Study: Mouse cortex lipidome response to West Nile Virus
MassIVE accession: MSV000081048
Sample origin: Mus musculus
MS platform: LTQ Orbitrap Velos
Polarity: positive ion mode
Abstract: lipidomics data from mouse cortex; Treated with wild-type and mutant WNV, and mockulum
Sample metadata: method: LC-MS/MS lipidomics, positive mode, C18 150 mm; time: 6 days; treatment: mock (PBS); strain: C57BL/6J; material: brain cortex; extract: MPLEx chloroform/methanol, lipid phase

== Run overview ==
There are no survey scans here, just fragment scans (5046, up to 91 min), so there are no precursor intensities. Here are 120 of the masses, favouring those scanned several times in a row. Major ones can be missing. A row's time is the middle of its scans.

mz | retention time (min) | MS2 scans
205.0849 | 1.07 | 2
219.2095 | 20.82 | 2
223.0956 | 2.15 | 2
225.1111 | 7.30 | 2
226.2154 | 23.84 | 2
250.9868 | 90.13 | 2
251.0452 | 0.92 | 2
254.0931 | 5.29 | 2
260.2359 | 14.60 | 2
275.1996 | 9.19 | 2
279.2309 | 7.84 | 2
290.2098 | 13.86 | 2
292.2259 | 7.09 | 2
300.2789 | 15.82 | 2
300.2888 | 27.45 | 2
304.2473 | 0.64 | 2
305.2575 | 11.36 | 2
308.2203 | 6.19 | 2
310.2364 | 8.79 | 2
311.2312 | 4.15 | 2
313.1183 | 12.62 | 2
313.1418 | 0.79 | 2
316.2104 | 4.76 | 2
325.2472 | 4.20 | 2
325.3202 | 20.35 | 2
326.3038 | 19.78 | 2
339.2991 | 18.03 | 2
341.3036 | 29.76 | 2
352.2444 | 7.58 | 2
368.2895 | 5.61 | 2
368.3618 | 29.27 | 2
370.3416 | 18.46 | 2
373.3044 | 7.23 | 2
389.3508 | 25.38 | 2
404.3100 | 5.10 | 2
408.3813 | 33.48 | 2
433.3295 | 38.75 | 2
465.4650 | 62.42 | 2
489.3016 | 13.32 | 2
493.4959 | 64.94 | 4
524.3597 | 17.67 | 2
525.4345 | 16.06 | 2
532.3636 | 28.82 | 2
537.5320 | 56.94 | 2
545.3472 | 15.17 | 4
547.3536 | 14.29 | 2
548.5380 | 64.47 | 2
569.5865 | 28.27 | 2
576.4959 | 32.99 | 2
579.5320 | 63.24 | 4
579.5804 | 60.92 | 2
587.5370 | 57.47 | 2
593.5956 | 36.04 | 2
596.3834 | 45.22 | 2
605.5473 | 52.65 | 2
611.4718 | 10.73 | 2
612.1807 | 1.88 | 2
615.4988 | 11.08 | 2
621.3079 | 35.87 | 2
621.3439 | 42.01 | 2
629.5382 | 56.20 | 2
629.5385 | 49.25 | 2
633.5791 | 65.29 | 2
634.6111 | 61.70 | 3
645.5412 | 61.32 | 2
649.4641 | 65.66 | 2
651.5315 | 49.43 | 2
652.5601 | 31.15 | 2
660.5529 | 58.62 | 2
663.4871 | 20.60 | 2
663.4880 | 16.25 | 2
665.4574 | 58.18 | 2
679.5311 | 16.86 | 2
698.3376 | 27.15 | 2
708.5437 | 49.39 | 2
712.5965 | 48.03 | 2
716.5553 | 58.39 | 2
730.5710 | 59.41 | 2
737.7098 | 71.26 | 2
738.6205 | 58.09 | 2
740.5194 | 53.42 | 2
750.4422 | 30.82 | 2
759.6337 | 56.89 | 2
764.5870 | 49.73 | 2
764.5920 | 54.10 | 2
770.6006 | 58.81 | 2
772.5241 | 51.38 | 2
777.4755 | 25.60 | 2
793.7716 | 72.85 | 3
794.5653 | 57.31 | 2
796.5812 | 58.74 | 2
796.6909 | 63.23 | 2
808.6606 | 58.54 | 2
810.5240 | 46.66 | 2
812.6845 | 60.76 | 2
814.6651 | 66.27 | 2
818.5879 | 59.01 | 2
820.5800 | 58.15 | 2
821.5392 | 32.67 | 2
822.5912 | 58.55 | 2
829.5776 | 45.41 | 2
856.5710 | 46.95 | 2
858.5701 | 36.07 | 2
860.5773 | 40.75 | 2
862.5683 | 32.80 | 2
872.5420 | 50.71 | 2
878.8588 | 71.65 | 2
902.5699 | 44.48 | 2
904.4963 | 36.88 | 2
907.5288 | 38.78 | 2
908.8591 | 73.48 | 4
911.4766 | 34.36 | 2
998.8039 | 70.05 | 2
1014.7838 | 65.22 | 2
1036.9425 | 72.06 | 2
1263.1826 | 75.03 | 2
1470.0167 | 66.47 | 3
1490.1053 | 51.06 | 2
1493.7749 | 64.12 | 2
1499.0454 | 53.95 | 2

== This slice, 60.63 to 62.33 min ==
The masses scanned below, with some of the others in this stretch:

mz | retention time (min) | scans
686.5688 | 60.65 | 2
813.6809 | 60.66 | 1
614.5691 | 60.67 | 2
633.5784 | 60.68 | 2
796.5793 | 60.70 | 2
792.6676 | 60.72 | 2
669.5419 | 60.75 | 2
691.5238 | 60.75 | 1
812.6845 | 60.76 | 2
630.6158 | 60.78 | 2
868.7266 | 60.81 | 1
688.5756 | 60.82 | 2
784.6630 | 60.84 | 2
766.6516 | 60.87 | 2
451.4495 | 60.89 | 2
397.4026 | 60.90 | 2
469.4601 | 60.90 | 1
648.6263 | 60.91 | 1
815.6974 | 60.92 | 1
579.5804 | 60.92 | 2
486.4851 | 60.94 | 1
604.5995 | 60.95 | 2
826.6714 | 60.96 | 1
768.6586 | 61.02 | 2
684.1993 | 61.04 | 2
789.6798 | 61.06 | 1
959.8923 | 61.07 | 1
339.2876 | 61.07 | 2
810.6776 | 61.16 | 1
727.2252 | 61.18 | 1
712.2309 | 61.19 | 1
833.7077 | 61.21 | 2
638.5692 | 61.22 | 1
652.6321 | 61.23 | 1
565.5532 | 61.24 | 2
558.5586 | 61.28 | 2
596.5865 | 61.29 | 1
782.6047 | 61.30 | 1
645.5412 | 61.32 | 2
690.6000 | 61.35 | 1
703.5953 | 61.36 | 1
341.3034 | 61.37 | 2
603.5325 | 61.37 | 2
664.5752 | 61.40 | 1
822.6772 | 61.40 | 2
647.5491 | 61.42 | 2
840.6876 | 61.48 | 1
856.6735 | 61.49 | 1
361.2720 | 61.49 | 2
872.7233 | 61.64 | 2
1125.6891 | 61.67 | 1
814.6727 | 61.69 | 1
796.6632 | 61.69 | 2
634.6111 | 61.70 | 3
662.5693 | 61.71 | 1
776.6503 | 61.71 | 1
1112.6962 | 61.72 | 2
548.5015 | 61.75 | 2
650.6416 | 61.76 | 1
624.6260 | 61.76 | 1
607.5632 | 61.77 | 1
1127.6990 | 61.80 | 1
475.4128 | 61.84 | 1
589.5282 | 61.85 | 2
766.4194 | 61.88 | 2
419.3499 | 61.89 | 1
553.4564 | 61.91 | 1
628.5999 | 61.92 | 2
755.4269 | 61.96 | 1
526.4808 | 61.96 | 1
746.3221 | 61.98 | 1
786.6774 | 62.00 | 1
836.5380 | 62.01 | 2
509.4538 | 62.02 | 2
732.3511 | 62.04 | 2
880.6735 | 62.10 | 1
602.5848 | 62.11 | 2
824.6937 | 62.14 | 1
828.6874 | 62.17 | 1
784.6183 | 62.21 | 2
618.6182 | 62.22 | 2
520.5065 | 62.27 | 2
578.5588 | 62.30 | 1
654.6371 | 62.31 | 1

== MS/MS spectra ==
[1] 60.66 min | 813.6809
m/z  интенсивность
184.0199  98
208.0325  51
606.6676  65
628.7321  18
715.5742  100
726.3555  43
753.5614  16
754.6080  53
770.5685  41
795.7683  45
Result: Best ion formula, uncertain: C47H94N2O6P+. This scan alone may not settle the call.

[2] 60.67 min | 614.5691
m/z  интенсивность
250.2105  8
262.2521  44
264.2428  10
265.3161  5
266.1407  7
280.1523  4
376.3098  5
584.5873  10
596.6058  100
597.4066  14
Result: Best ion formula, uncertain: C37H76NO5+. This scan alone may not settle the call.

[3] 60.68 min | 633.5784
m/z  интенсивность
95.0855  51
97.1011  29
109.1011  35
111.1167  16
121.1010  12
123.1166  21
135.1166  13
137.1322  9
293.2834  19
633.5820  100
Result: Best ion formula, uncertain: C41H77O4+. Confidence 0.81.
Peak formulas, by exact mass:
- 633.5820 C41H77O4+ precursor
- 293.2834 C20H37O+
- 137.1322 C10H17+
- 135.1166 C10H15+
- 123.1166 C9H15+
- 121.1010 C9H13+
- 111.1167 C8H15+
- 109.1011 C8H13+
- 97.1011 C7H13+
- 95.0855 C7H11+

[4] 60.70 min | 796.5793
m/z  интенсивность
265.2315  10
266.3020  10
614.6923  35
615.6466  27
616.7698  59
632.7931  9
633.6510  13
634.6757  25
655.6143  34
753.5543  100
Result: Best ion formula, uncertain: C43H84NNaO8P+. This scan alone may not settle the call. Some main peaks are unassigned, so the spectrum may be mixed.

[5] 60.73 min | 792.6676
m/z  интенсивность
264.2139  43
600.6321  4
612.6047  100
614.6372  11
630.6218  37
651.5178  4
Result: A weak lead: HexCer 42:2;O2, C48H91NO8, [M+H-H2O]+. Confidence 0.68.

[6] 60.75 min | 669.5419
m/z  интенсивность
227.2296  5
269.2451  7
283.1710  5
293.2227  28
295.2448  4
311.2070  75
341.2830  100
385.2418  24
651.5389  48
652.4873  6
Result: Composition C43H73O5+; not identified further. This scan alone may not settle the call.

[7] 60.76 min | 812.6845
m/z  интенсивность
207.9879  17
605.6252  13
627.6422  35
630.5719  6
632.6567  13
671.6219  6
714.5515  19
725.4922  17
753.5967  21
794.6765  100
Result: Best ion formula, uncertain: C48H92NO8+. The selected precursor is its M+2 isotope peak.

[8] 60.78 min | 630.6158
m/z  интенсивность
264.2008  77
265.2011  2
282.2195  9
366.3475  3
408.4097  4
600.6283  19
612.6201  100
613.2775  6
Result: Composition C42H80NO2+; not identified further. This scan alone may not settle the call. Some main peaks are unassigned, so the spectrum may be mixed.

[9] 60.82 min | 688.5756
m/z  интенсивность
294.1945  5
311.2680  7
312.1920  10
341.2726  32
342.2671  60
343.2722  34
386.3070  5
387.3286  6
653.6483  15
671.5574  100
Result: Best ion formula, uncertain: C43H76NO5+. The selected precursor is its M+2 isotope peak.

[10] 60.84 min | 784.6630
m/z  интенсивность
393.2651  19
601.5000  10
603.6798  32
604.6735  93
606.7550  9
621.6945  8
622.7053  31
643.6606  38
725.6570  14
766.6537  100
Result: Likely the lipid HexCer 40:1;O2 (C46H89NO8, [M+H]+). Confidence 0.74.
Peak formulas, by exact mass:
- 766.6537 C46H88NO7+ (loss of H2O)
- 604.6735 C42H86N+ (loss of C4H4O8)
- 603.6798 C43H87+ (loss of C3H3NO8)

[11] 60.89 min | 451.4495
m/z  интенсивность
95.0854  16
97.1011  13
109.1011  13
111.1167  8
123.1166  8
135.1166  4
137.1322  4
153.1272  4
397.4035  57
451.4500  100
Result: Formula candidates: C30H59O2+, score 0.89. Assuming C30H59O2+: assigned product ions: 397.4035 C26H53O2+, 153.1272 C10H17O+, 137.1322 C10H17+, 135.1166 C10H15+, 123.1166 C9H15+, 111.1167 C8H15+, 109.1011 C8H13+, 97.1011 C7H13+, 95.0854 C7H11+. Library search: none.

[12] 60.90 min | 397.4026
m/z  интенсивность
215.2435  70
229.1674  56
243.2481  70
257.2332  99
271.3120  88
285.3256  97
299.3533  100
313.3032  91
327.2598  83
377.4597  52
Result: Best ion formula, uncertain: C26H53O2+. This scan alone may not settle the call. Some main peaks are unassigned, so the spectrum may be mixed.

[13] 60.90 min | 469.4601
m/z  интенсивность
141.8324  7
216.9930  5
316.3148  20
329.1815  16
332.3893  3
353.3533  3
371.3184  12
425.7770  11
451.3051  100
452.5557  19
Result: Best ion formula, uncertain: C30H61O3+. This scan alone may not settle the call.

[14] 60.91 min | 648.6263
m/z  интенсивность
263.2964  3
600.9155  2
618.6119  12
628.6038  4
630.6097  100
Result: Best ion formula, uncertain: C42H82NO3+.

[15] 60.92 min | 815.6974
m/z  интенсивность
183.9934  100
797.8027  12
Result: Best ion formula, uncertain: C47H96N2O6P+.

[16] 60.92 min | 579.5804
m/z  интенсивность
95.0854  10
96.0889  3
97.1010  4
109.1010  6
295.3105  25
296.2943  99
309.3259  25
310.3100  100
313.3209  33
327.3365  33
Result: Likely N-[2-(heptadecanoylamino)ethyl]octadecanamide, CCCCCCCCCCCCCCCCCC(=O)NCCNC(=O)CCCCCCCCCCCCCCCC or a close isomer (C37H74N2O2, [M+H]+). Confidence 0.74. Likely class: Fatty Acyls.
Peak formulas, by exact mass:
- 327.3365 C20H43N2O+
- 313.3209 C19H41N2O+
- 310.3100 C20H40NO+
- 309.3259 C20H41N2+
- 296.2943 C19H38NO+
- 295.3105 C19H39N2+
- 109.1010 C8H13+
- 95.0854 C7H11+

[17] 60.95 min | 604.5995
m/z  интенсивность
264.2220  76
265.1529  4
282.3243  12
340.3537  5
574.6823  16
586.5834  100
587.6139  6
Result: Composition C40H78NO2+; not identified further. This scan alone may not settle the call.

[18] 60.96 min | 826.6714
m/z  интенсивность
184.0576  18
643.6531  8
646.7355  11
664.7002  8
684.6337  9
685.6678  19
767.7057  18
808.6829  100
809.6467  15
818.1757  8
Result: Best ion formula, uncertain: C48H92NO9+. This scan alone may not settle the call.

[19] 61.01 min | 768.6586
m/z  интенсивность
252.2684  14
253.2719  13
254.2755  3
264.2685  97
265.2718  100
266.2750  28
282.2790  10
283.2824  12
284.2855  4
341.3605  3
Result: Best ion formula, uncertain: C46H88NO7+. The selected precursor is its M+2 isotope peak.

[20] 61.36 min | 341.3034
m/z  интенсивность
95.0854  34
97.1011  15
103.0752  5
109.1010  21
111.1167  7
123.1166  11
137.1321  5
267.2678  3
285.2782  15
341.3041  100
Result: Composition C21H41O3+; not identified further. Confidence 1.00. Likely class: Glycerolipids.
Peak formulas, by exact mass:
- 341.3041 C21H41O3+ precursor
- 285.2782 C18H37O2+ (loss of C3H4O)
- 267.2678 C18H35O+ (loss of C3H6O2)
- 137.1321 C10H17+
- 123.1166 C9H15+
- 111.1167 C8H15+
- 109.1010 C8H13+
- 103.0752 C5H11O2+
- 97.1011 C7H13+
- 95.0854 C7H11+

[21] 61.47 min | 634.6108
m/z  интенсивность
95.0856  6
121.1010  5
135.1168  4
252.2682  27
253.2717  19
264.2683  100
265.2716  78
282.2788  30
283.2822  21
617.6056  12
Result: The fragments point to ceramide: Cer 18:1;O2/23:1, C41H79NO3, [M+H]+.
Peak formulas, by exact mass:
- 282.2788 C18H36NO+
- 264.2683 C18H34N+
- 252.2682 C17H34N+
- 135.1168 C10H15+
- 121.1010 C9H13+
- 95.0856 C7H11+

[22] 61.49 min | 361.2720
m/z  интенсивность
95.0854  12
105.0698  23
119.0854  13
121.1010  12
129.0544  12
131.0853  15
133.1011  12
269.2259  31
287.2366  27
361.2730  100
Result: Composition C23H37O3+; not identified further. Confidence 1.00.
Peak formulas, by exact mass:
- 361.2730 C23H37O3+ precursor
- 287.2366 C20H31O+ (loss of C3H6O2)
- 269.2259 C20H29+ (loss of C3H8O3)
- 133.1011 C10H13+
- 131.0853 C10H11+
- 129.0544 C6H9O3+
- 121.1010 C9H13+
- 119.0854 C9H11+
- 105.0698 C8H9+
- 95.0854 C7H11+

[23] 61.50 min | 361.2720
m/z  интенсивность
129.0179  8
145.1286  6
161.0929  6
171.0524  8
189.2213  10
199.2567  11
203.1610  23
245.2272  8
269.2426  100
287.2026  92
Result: Best ion formula, uncertain: C23H37O3+. Some main peaks are unassigned, so the spectrum may be mixed.

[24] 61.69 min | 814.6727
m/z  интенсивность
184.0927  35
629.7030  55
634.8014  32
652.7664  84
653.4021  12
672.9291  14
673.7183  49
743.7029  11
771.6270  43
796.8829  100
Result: Best ion formula, uncertain: C47H92NO9+. This ion alone may not settle the call. Some main peaks are unassigned, so the spectrum may be mixed.

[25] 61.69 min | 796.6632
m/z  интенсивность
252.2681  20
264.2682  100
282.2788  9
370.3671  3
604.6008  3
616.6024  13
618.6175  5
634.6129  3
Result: hexosylceramide; HexCer 18:1;O2/23:1; C47H89NO8; [M+H]+.
Peak formulas, by exact mass:
- 618.6175 C41H80NO2+ (loss of C6H10O6)
- 616.6024 C41H78NO2+ (loss of C6H12O6)
- 282.2788 C18H36NO+
- 264.2682 C18H34N+
- 252.2681 C17H34N+

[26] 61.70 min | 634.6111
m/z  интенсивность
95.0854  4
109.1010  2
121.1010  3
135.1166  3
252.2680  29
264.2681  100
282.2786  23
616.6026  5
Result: Fragments are those of a ceramide. Mass fits Cer 18:1;O2/23:1, C41H79NO3, as [M+H]+. Double-bond positions are not determined.
Peak formulas, by exact mass:
- 616.6026 C41H78NO2+ (loss of H2O)
- 282.2786 C18H36NO+
- 264.2681 C18H34N+
- 252.2680 C17H34N+

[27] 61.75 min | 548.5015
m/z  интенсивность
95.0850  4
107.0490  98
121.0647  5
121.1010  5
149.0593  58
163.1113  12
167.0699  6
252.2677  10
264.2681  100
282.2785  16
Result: Lipid: Cer 18:1;O2/17:2 (C35H65NO3, [M+H]+).
Peak formulas, by exact mass:
- 282.2785 C18H36NO+
- 264.2681 C18H34N+
- 252.2677 C17H34N+
- 167.0699 C9H11O3+
- 163.1113 C11H15O+
- 149.0593 C9H9O2+
- 121.1010 C9H13+
- 121.0647 C8H9O+
- 107.0490 C7H7O+

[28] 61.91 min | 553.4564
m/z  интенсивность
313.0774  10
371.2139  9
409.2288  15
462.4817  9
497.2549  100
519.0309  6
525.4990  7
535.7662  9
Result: Best ion formula, uncertain: C35H62NaO3+. This ion alone may not settle the call.

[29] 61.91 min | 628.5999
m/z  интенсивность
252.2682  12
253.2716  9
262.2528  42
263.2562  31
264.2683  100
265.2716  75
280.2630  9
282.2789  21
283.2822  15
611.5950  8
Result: Level 3: Cer 42:3;O2 | C42H79NO3 | [M+H-H2O]+. Only the total of carbons and double bonds is known.
Peak formulas, by exact mass:
- 282.2789 C18H36NO+
- 280.2630 C18H34NO+
- 264.2683 C18H34N+
- 262.2528 C18H32N+
- 252.2682 C17H34N+

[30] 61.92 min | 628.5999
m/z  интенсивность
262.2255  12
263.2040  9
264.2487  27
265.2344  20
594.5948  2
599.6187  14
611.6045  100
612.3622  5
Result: Composition C42H78NO2+; not identified further. This scan alone may not settle the call.

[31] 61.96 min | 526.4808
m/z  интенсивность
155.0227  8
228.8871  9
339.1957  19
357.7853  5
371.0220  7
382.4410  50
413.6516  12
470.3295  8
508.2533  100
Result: Best ion formula, uncertain: C32H64NO4+. This scan alone may not settle the call.

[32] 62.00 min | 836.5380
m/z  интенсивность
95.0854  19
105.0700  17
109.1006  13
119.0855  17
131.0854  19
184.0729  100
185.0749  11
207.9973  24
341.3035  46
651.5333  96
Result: Fragments are those of a phosphatidylserine. Mass fits PS 40:6, C46H78NO10P, as [M+H]+.
Peak formulas, by exact mass:
- 341.3035 C21H41O3+
- 131.0854 C10H11+
- 119.0855 C9H11+
- 109.1006 C8H13+
- 105.0700 C8H9+
- 95.0854 C7H11+

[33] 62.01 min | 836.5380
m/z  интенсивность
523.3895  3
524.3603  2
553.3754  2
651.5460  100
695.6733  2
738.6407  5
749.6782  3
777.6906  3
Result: Composition C46H79NO10P+; not identified further. Confidence 0.98. Likely class: Glycerophospholipids. This scan alone may not settle the call.
Peak formulas, by exact mass:
- 651.5460 C40H76O4P+ (loss of C6H3NO6)

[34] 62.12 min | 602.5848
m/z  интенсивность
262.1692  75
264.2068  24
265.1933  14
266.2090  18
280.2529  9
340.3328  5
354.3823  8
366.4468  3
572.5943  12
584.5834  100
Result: Composition C40H76NO2+; not identified further. This scan alone may not settle the call.

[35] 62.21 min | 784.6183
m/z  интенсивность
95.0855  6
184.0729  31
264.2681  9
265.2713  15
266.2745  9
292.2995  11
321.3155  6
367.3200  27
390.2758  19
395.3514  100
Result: Ion C45H87NO7P+, likely [M+H]+ of C45H86NO7P; structure open. Confidence 0.97. Likely class: Glycerophospholipids.
Peak formulas, by exact mass:
- 395.3514 C25H47O3+
- 390.2758 C20H41NO4P+
- 367.3200 C23H43O3+
- 321.3155 C22H41O+
- 292.2995 C20H38N+
- 264.2681 C18H34N+
- 184.0729 C5H15NO4P+
- 95.0855 C7H11+

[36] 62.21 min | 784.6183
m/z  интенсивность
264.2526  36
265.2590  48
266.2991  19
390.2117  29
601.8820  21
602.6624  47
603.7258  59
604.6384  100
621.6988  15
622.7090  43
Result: A weak lead: PE 40:1, C45H88NO8P, [M+H-H2O]+. Some main peaks are unassigned, so the spectrum may be mixed.

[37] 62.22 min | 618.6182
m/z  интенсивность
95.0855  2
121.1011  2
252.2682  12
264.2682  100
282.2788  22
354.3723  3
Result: Fragments are those of a ceramide. Mass fits Cer 18:1;O2/23:0, C41H81NO3, as [M+H-H2O]+.
Peak formulas, by exact mass:
- 282.2788 C18H36NO+
- 264.2682 C18H34N+
- 252.2682 C17H34N+

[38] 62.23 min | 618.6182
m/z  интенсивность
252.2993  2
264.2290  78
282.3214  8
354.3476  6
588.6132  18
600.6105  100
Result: Best ion formula, uncertain: C41H80NO2+. This scan alone may not settle the call.

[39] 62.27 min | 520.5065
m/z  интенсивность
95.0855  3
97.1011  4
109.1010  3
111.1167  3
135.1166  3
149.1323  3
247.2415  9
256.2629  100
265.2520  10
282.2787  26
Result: Tentatively N-hexadecanoyloctadec-9-enamide, CCCCCCCCC=CCCCCCCCC(=O)NC(=O)CCCCCCCCCCCCCCC or a related isomer (C34H65NO2, [M+H]+). Confidence 0.61. Likely class: Fatty Acyls.
Peak formulas, by exact mass:
- 282.2787 C18H36NO+
- 265.2520 C18H33O+
- 256.2629 C16H34NO+
- 247.2415 C18H31+

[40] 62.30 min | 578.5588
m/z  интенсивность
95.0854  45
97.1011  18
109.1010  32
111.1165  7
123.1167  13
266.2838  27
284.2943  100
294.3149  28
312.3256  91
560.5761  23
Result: Fragments with one fitting formula: 123.1167 C9H15+, 111.1165 C8H15+, 109.1010 C8H13+, 97.1011 C7H13+, 95.0854 C7H11+. Formula candidates: C36H72N3O2+, score 0.14. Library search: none.

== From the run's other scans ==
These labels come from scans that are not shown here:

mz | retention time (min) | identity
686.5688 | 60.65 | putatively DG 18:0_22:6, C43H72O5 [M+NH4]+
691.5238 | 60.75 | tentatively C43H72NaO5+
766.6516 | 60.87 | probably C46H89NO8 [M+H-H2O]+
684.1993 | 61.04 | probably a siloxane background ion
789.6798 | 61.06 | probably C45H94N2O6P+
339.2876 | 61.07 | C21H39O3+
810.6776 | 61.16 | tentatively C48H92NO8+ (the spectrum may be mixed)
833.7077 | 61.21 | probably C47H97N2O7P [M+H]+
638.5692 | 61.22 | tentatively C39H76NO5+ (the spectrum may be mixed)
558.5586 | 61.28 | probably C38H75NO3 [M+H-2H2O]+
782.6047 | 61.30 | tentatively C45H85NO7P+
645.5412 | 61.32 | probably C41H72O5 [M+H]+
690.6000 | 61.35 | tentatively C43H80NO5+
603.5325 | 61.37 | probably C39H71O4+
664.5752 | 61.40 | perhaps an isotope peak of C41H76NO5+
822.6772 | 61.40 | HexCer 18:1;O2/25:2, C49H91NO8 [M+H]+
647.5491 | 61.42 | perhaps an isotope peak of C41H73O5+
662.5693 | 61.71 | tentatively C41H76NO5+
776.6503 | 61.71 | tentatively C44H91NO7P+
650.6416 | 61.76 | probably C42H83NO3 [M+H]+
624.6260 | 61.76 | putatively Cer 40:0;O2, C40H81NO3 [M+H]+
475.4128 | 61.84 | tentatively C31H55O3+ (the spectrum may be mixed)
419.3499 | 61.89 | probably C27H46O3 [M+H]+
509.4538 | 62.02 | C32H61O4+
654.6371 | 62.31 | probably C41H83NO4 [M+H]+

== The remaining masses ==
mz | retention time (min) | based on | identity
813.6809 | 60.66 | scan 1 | tentatively C47H94N2O6P+
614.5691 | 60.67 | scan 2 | tentatively C37H76NO5+
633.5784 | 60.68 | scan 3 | tentatively C41H77O4+
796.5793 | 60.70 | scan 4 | tentatively C43H84NNaO8P+ (the spectrum may be mixed)
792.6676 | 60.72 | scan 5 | tentatively HexCer 42:2;O2, C48H91NO8 [M+H-H2O]+
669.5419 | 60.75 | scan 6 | probably C43H73O5+
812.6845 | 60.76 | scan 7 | perhaps an isotope peak of C48H92NO8+
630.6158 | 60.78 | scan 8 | probably C42H80NO2+ (the spectrum may be mixed)
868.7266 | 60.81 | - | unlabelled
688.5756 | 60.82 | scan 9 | perhaps an isotope peak of C43H76NO5+
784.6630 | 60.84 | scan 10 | likely HexCer 40:1;O2, C46H89NO8 [M+H]+
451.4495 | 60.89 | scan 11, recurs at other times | unlabelled (perhaps background, or a peak's tail)
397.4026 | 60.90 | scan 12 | tentatively C26H53O2+ (the spectrum may be mixed)
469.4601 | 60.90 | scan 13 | tentatively C30H61O3+
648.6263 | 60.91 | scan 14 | tentatively C42H82NO3+
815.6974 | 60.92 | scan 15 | tentatively C47H96N2O6P+
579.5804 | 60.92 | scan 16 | likely N-[2-(heptadecanoylamino)ethyl]octadecanamide or an isomer, C37H74N2O2 [M+H]+, usually a lab contaminant
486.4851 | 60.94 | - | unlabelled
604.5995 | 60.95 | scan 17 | probably C40H78NO2+
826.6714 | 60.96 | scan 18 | tentatively C48H92NO9+
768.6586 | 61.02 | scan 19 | perhaps an isotope peak of C46H88NO7+
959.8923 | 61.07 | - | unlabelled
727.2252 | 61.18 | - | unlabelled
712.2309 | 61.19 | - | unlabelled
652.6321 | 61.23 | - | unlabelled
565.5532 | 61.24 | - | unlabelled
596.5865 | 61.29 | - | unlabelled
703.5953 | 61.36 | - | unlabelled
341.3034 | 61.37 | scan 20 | C21H41O3+
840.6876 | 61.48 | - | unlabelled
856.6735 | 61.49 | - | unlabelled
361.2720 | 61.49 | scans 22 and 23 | C23H37O3+
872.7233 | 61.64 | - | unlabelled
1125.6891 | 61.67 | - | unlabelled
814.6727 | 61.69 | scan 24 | tentatively C47H92NO9+ (the spectrum may be mixed)
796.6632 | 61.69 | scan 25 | HexCer 18:1;O2/23:1, C47H89NO8 [M+H]+
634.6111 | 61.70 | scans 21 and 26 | Cer 18:1;O2/23:1, C41H79NO3 [M+H]+
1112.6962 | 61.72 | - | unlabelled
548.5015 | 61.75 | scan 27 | Cer 18:1;O2/17:2, C35H65NO3 [M+H]+
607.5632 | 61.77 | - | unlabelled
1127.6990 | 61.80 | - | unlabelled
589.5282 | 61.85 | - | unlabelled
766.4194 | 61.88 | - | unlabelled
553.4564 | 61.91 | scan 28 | tentatively C35H62NaO3+
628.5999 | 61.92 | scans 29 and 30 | Cer 42:3;O2, C42H79NO3 [M+H-H2O]+
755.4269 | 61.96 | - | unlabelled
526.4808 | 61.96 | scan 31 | tentatively C32H64NO4+
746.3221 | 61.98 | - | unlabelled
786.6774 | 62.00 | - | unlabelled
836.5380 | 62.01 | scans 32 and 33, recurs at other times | PS 40:6, C46H78NO10P [M+H]+ (perhaps background, or a peak's tail)
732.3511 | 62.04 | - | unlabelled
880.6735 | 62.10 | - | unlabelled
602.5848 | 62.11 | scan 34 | probably C40H76NO2+
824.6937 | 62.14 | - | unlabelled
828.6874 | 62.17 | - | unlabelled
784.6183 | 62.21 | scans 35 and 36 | tentatively PE 40:1, C45H88NO8P [M+H-H2O]+ (the spectrum may be mixed)
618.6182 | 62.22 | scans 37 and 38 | Cer 18:1;O2/23:0, C41H81NO3 [M+H-H2O]+
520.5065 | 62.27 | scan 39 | tentatively N-hexadecanoyloctadec-9-enamide or an isomer, C34H65NO2 [M+H]+, usually a lab contaminant
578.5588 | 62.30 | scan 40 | unlabelled